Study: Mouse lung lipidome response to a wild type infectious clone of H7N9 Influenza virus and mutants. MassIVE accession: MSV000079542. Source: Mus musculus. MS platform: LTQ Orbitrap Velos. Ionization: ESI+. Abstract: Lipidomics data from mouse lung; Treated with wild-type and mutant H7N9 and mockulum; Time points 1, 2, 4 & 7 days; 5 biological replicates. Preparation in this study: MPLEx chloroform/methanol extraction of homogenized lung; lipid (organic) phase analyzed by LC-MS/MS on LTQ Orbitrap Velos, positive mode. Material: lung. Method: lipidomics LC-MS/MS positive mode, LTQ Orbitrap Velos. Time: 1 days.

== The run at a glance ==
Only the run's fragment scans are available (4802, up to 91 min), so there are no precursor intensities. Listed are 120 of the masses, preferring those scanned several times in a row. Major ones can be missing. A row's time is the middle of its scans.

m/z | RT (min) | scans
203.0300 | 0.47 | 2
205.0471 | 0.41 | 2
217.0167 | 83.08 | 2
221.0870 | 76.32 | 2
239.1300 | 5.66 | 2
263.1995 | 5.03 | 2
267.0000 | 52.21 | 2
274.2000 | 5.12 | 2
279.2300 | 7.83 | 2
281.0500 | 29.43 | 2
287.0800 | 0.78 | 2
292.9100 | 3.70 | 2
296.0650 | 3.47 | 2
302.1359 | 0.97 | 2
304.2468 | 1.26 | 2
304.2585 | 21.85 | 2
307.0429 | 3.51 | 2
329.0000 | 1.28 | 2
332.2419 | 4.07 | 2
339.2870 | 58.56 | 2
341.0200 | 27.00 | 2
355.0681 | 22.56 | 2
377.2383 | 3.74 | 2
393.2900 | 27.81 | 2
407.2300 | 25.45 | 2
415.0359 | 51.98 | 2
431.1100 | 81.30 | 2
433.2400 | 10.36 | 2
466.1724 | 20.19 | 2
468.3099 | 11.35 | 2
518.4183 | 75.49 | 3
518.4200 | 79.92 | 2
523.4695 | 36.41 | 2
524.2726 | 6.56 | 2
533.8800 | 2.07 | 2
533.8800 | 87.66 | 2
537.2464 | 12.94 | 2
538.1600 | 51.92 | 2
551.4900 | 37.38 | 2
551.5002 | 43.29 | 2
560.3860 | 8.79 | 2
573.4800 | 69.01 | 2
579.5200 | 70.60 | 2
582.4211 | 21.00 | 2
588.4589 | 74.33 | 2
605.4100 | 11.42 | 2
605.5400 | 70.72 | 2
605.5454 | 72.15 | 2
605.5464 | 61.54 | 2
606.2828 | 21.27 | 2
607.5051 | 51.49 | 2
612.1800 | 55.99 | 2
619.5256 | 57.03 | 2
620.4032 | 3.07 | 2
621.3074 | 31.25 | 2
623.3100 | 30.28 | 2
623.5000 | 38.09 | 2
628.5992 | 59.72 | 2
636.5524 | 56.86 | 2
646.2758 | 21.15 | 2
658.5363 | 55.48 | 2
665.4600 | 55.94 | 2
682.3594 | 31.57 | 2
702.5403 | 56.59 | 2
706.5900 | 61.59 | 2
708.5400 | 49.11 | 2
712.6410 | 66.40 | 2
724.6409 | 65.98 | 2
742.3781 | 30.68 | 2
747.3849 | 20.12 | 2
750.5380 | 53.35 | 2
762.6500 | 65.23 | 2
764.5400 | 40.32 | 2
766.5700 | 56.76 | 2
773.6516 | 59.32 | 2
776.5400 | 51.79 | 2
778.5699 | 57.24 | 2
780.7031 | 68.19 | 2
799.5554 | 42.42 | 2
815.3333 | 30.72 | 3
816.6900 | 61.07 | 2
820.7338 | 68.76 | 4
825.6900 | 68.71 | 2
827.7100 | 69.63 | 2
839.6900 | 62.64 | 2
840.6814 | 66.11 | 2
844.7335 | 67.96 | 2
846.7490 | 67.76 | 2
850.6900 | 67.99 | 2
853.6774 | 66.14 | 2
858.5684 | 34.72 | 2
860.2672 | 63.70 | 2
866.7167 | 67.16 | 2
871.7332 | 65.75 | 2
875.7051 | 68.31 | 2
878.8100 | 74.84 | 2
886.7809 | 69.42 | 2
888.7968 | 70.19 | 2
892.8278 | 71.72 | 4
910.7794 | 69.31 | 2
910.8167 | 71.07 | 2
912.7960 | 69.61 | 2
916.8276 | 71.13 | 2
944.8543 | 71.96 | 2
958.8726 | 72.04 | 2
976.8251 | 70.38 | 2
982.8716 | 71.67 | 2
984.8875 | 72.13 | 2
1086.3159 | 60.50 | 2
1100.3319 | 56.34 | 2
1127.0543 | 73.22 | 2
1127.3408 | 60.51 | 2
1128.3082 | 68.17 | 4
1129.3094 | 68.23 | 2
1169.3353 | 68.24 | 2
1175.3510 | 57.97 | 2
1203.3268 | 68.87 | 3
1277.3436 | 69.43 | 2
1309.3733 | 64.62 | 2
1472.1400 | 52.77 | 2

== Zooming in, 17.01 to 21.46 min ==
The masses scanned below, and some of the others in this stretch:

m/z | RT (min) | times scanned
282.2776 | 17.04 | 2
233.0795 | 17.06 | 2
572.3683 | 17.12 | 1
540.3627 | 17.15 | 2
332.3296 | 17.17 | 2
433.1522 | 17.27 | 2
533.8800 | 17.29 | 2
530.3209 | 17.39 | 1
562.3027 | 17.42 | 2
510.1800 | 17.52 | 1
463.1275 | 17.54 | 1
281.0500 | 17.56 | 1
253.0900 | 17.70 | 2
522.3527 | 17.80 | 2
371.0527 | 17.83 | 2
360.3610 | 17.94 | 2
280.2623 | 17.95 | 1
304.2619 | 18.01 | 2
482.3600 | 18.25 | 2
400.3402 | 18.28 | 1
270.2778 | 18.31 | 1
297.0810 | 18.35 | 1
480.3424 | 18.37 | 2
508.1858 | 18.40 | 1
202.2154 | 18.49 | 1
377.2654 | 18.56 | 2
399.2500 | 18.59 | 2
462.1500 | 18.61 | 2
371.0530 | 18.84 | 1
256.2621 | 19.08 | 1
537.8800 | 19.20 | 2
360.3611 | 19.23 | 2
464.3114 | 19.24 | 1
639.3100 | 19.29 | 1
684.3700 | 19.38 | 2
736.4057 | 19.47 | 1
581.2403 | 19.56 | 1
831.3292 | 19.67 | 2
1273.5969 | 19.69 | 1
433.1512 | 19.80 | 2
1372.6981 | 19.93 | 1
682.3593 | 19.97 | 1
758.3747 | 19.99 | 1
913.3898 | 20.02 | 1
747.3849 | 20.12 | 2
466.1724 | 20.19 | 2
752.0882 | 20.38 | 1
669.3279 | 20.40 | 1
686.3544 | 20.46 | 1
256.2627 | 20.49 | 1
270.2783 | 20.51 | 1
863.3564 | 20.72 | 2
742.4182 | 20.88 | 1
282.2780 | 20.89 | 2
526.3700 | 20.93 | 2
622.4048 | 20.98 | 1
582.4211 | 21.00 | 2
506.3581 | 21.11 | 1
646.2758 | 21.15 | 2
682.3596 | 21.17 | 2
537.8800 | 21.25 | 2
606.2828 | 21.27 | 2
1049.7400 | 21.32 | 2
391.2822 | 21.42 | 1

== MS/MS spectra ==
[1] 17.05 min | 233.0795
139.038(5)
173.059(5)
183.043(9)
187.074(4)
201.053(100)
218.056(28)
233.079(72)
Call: Assigned product ions: 201.053 C12H9O3+, 183.043 C12H7O2+, 173.059 C11H9O2+, 139.038 C7H7O3+. Likely formula C13H12O4 ([M+H]+, ion C13H13O4+). (p = 0.99) Likely class: Phenols.

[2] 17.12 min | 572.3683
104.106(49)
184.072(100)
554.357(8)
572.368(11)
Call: LPC 22:4, C30H54NO7P, [M+H]+; lysophosphatidylcholine by its class-specific fragments. The chain is known only by its carbons and double bonds.

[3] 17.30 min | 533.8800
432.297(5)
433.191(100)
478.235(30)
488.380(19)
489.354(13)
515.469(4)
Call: Reads as inorganic or metal-containing ion. A better scan would help confirm this. (p = 0.78)

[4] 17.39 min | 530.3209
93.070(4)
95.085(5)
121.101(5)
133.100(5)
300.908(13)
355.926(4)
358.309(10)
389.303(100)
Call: LPE 22:4, C27H48NO7P, [M+H]+; lysophosphatidylethanolamine by its class-specific fragments. Double-bond position and branching are not determined.

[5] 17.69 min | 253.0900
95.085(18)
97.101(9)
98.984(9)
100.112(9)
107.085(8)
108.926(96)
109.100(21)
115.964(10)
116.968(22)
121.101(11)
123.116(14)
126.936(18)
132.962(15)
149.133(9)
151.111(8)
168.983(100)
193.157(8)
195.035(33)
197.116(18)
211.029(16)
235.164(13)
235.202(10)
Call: Low-mass fragments fit 149.133 C11H17+, 123.116 C9H15+, 121.101 C9H13+, 109.100 C8H13+, 95.085 C7H11+.

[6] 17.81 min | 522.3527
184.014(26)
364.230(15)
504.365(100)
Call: Best ion formula, uncertain: C26H53NO7P+. Much of the strong signal is not assigned to this ion.

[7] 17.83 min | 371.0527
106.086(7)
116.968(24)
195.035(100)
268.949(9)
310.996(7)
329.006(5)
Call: Reads as metal adduct ion. (p = 0.78)

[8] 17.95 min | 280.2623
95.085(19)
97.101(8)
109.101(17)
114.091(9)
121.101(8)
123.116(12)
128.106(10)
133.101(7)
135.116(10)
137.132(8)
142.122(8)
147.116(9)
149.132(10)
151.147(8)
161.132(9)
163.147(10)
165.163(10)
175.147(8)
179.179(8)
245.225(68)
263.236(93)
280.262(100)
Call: A weak lead: FA 18:2 amide, C18H33NO, [M+H]+. (p = 0.66)

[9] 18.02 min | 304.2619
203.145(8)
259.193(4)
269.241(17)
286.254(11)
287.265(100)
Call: Best ion formula, uncertain: C20H34NO+. Much of the strong signal is not assigned to this ion.

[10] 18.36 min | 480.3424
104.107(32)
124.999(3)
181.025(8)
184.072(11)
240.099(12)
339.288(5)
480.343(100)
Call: Likely formula C24H50NO6P ([M+H]+, ion C24H51NO6P+). (p = 0.96) Likely class: Glycerophospholipids.

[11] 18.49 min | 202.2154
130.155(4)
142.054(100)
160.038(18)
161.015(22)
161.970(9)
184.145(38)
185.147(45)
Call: Best ion formula, uncertain: C12H28NO+. Much of the strong signal is not assigned to this ion.

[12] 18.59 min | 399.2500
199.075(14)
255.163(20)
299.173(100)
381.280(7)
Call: Composition C18H40O7P+; not identified further. A better scan would help confirm this. Much of the strong signal is not assigned to this ion.

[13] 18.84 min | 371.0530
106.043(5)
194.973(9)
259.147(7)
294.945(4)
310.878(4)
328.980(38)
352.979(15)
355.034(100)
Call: Reads as metal adduct ion. A better scan would help confirm this. (p = 0.71)

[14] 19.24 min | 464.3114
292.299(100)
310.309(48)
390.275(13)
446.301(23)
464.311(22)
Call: Fragments: 446.301 C23H45NO5P+, 390.275 C20H41NO4P+, 310.309 C20H40NO+, 292.299 C20H38N+. [M+H]+ of LPE O-18:2, C23H46NO6P. (p = 0.95)

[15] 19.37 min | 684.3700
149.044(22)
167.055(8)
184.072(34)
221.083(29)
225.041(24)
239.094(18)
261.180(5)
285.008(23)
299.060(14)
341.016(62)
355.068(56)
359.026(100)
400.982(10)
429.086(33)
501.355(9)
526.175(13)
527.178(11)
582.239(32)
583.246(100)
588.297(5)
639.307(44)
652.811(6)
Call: Reads as siloxane background ion. (p = 0.95)

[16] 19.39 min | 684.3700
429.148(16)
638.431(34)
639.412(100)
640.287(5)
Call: Reads as siloxane background ion. A better scan would help confirm this. (p = 0.93)

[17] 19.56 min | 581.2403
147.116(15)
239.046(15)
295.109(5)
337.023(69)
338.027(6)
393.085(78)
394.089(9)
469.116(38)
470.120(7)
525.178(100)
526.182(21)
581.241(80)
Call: Neutral losses: C4H8 to 525.178. Low-mass fragments fit 147.116 C11H15+.

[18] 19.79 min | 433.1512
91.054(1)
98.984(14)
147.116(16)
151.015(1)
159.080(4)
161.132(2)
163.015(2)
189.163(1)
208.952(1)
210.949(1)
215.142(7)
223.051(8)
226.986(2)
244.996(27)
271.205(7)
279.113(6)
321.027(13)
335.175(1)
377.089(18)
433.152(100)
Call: Ranked ion formulas (unconfirmed): C24H27NaO4P+, score 0.13. Neutral losses: C4H8 to 377.089. Low-mass fragments fit 161.132 C12H17+, 147.116 C11H15+.

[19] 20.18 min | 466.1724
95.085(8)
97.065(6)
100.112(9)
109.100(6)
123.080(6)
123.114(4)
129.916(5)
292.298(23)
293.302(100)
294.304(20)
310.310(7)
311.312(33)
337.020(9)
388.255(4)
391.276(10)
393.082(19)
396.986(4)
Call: Low-mass fragments fit 123.080 C8H11O+, 109.100 C8H13+, 100.112 C6H14N+, 97.065 C6H9O+, 95.085 C7H11+.

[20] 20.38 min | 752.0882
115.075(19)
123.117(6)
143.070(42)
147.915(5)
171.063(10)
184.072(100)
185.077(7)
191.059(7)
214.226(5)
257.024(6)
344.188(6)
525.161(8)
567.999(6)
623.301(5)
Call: Low-mass fragments fit 143.070 C7H11O3+, 115.075 C6H11O2+.

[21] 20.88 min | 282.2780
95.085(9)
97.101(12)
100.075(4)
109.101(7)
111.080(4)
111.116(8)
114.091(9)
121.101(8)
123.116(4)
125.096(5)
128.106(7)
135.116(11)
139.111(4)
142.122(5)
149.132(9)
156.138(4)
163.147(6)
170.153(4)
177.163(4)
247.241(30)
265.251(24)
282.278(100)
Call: Fragment formulas: 265.251 C18H33O+, 247.241 C18H31+. FA 18:1 amide, C18H35NO, [M+H]+ (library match). The chain is known only by its carbons and double bonds. Compound class: fatty acid amide.

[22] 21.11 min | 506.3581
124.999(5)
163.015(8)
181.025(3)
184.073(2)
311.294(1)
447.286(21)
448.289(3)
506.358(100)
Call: C26H52NO6P, seen as [M+H]+: LPC O-18:2. The chain is known only by its carbons and double bonds. Compound class: ether lysophosphatidylcholine.

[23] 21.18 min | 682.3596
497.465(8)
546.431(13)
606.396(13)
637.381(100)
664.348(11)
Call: Ranked ion formulas (unconfirmed): C35H56NO10S+, score 0.09. Neutral losses: H2O to 664.348.

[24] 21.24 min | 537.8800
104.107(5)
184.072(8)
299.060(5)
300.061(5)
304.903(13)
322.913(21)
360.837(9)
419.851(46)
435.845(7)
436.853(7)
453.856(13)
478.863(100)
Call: Reads as inorganic or metal-containing ion. (p = 0.80)

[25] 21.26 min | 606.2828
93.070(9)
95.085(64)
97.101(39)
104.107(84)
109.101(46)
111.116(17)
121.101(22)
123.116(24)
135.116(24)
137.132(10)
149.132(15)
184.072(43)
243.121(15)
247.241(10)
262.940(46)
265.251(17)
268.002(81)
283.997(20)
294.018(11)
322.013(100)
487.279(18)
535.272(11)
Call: Low-mass fragments fit 123.116 C9H15+, 109.101 C8H13+, 104.107 C5H14NO+, 97.101 C7H13+, 95.085 C7H11+. Often a marker: 104.107 (choline); isomers are possible.

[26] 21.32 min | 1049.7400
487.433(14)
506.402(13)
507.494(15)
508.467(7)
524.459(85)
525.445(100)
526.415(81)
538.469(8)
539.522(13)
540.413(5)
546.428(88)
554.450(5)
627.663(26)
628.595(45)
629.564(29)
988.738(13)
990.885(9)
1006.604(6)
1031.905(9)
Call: Best ion formula, uncertain: C52H109N2O14P2+. What was isolated is the M+2 isotope of that ion.

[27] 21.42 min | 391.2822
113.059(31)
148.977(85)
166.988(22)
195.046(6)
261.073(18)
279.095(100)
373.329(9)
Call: Best ion formula, uncertain: C24H39O4+. Much of the strong signal is not assigned to this ion.

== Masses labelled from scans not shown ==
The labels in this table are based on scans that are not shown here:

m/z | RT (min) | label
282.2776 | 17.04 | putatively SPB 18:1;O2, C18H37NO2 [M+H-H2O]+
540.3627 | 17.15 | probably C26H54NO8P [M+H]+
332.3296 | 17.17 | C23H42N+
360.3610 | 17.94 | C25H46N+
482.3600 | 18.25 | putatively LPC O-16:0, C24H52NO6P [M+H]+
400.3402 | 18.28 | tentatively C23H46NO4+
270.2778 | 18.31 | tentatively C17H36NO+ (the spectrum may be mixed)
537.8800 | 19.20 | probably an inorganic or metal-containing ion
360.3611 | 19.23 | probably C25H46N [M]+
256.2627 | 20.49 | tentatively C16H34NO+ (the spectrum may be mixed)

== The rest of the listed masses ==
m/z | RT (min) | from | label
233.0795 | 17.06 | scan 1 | probably C13H12O4 [M+H]+
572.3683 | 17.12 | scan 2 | LPC 22:4, C30H54NO7P [M+H]+
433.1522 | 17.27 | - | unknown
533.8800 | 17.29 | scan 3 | probably an inorganic or metal-containing ion
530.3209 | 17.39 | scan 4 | LPE 22:4, C27H48NO7P [M+H]+
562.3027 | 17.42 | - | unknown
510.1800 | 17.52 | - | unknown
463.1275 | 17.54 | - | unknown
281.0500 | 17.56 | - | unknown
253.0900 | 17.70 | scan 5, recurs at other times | unknown (perhaps background, or a peak's tail)
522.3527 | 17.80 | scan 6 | tentatively C26H53NO7P+ (the spectrum may be mixed)
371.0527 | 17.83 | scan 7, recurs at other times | probably a metal adduct ion (perhaps background, or a peak's tail)
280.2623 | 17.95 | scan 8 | tentatively FA 18:2 amide, C18H33NO [M+H]+
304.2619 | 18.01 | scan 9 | tentatively C20H34NO+ (the spectrum may be mixed)
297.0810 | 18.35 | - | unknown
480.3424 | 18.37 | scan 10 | probably C24H50NO6P [M+H]+
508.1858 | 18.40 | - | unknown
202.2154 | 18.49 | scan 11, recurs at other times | tentatively C12H28NO+ (the spectrum may be mixed) (perhaps background, or a peak's tail)
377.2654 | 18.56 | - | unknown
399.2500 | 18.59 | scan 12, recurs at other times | probably C18H40O7P+ (the spectrum may be mixed) (perhaps background, or a peak's tail)
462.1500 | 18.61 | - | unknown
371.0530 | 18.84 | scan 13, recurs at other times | probably a metal adduct ion (perhaps background, or a peak's tail)
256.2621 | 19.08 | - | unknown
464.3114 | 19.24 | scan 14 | LPE O-18:2, C23H46NO6P [M+H]+
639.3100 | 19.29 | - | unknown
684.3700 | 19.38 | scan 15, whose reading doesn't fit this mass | unknown
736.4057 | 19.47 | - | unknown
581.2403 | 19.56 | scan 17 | unknown
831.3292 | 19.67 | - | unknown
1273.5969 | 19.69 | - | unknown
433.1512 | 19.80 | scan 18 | unknown
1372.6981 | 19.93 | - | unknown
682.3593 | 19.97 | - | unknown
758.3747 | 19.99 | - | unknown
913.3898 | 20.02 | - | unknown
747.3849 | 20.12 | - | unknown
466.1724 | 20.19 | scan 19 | unknown
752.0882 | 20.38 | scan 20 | unknown
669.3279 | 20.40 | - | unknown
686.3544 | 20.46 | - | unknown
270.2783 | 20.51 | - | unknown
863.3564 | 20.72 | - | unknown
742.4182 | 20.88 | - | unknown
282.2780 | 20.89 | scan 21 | putatively FA 18:1 amide, C18H35NO [M+H]+, usually a lab contaminant
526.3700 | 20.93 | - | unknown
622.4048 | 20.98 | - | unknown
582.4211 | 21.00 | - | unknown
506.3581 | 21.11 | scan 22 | putatively LPC O-18:2, C26H52NO6P [M+H]+
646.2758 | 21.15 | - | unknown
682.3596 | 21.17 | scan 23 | unknown
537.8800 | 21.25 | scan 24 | probably an inorganic or metal-containing ion
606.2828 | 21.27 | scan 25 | unknown
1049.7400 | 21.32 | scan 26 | perhaps an isotope peak of C52H109N2O14P2+
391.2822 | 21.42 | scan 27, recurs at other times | tentatively C24H39O4+ (the spectrum may be mixed) (perhaps background, or a peak's tail)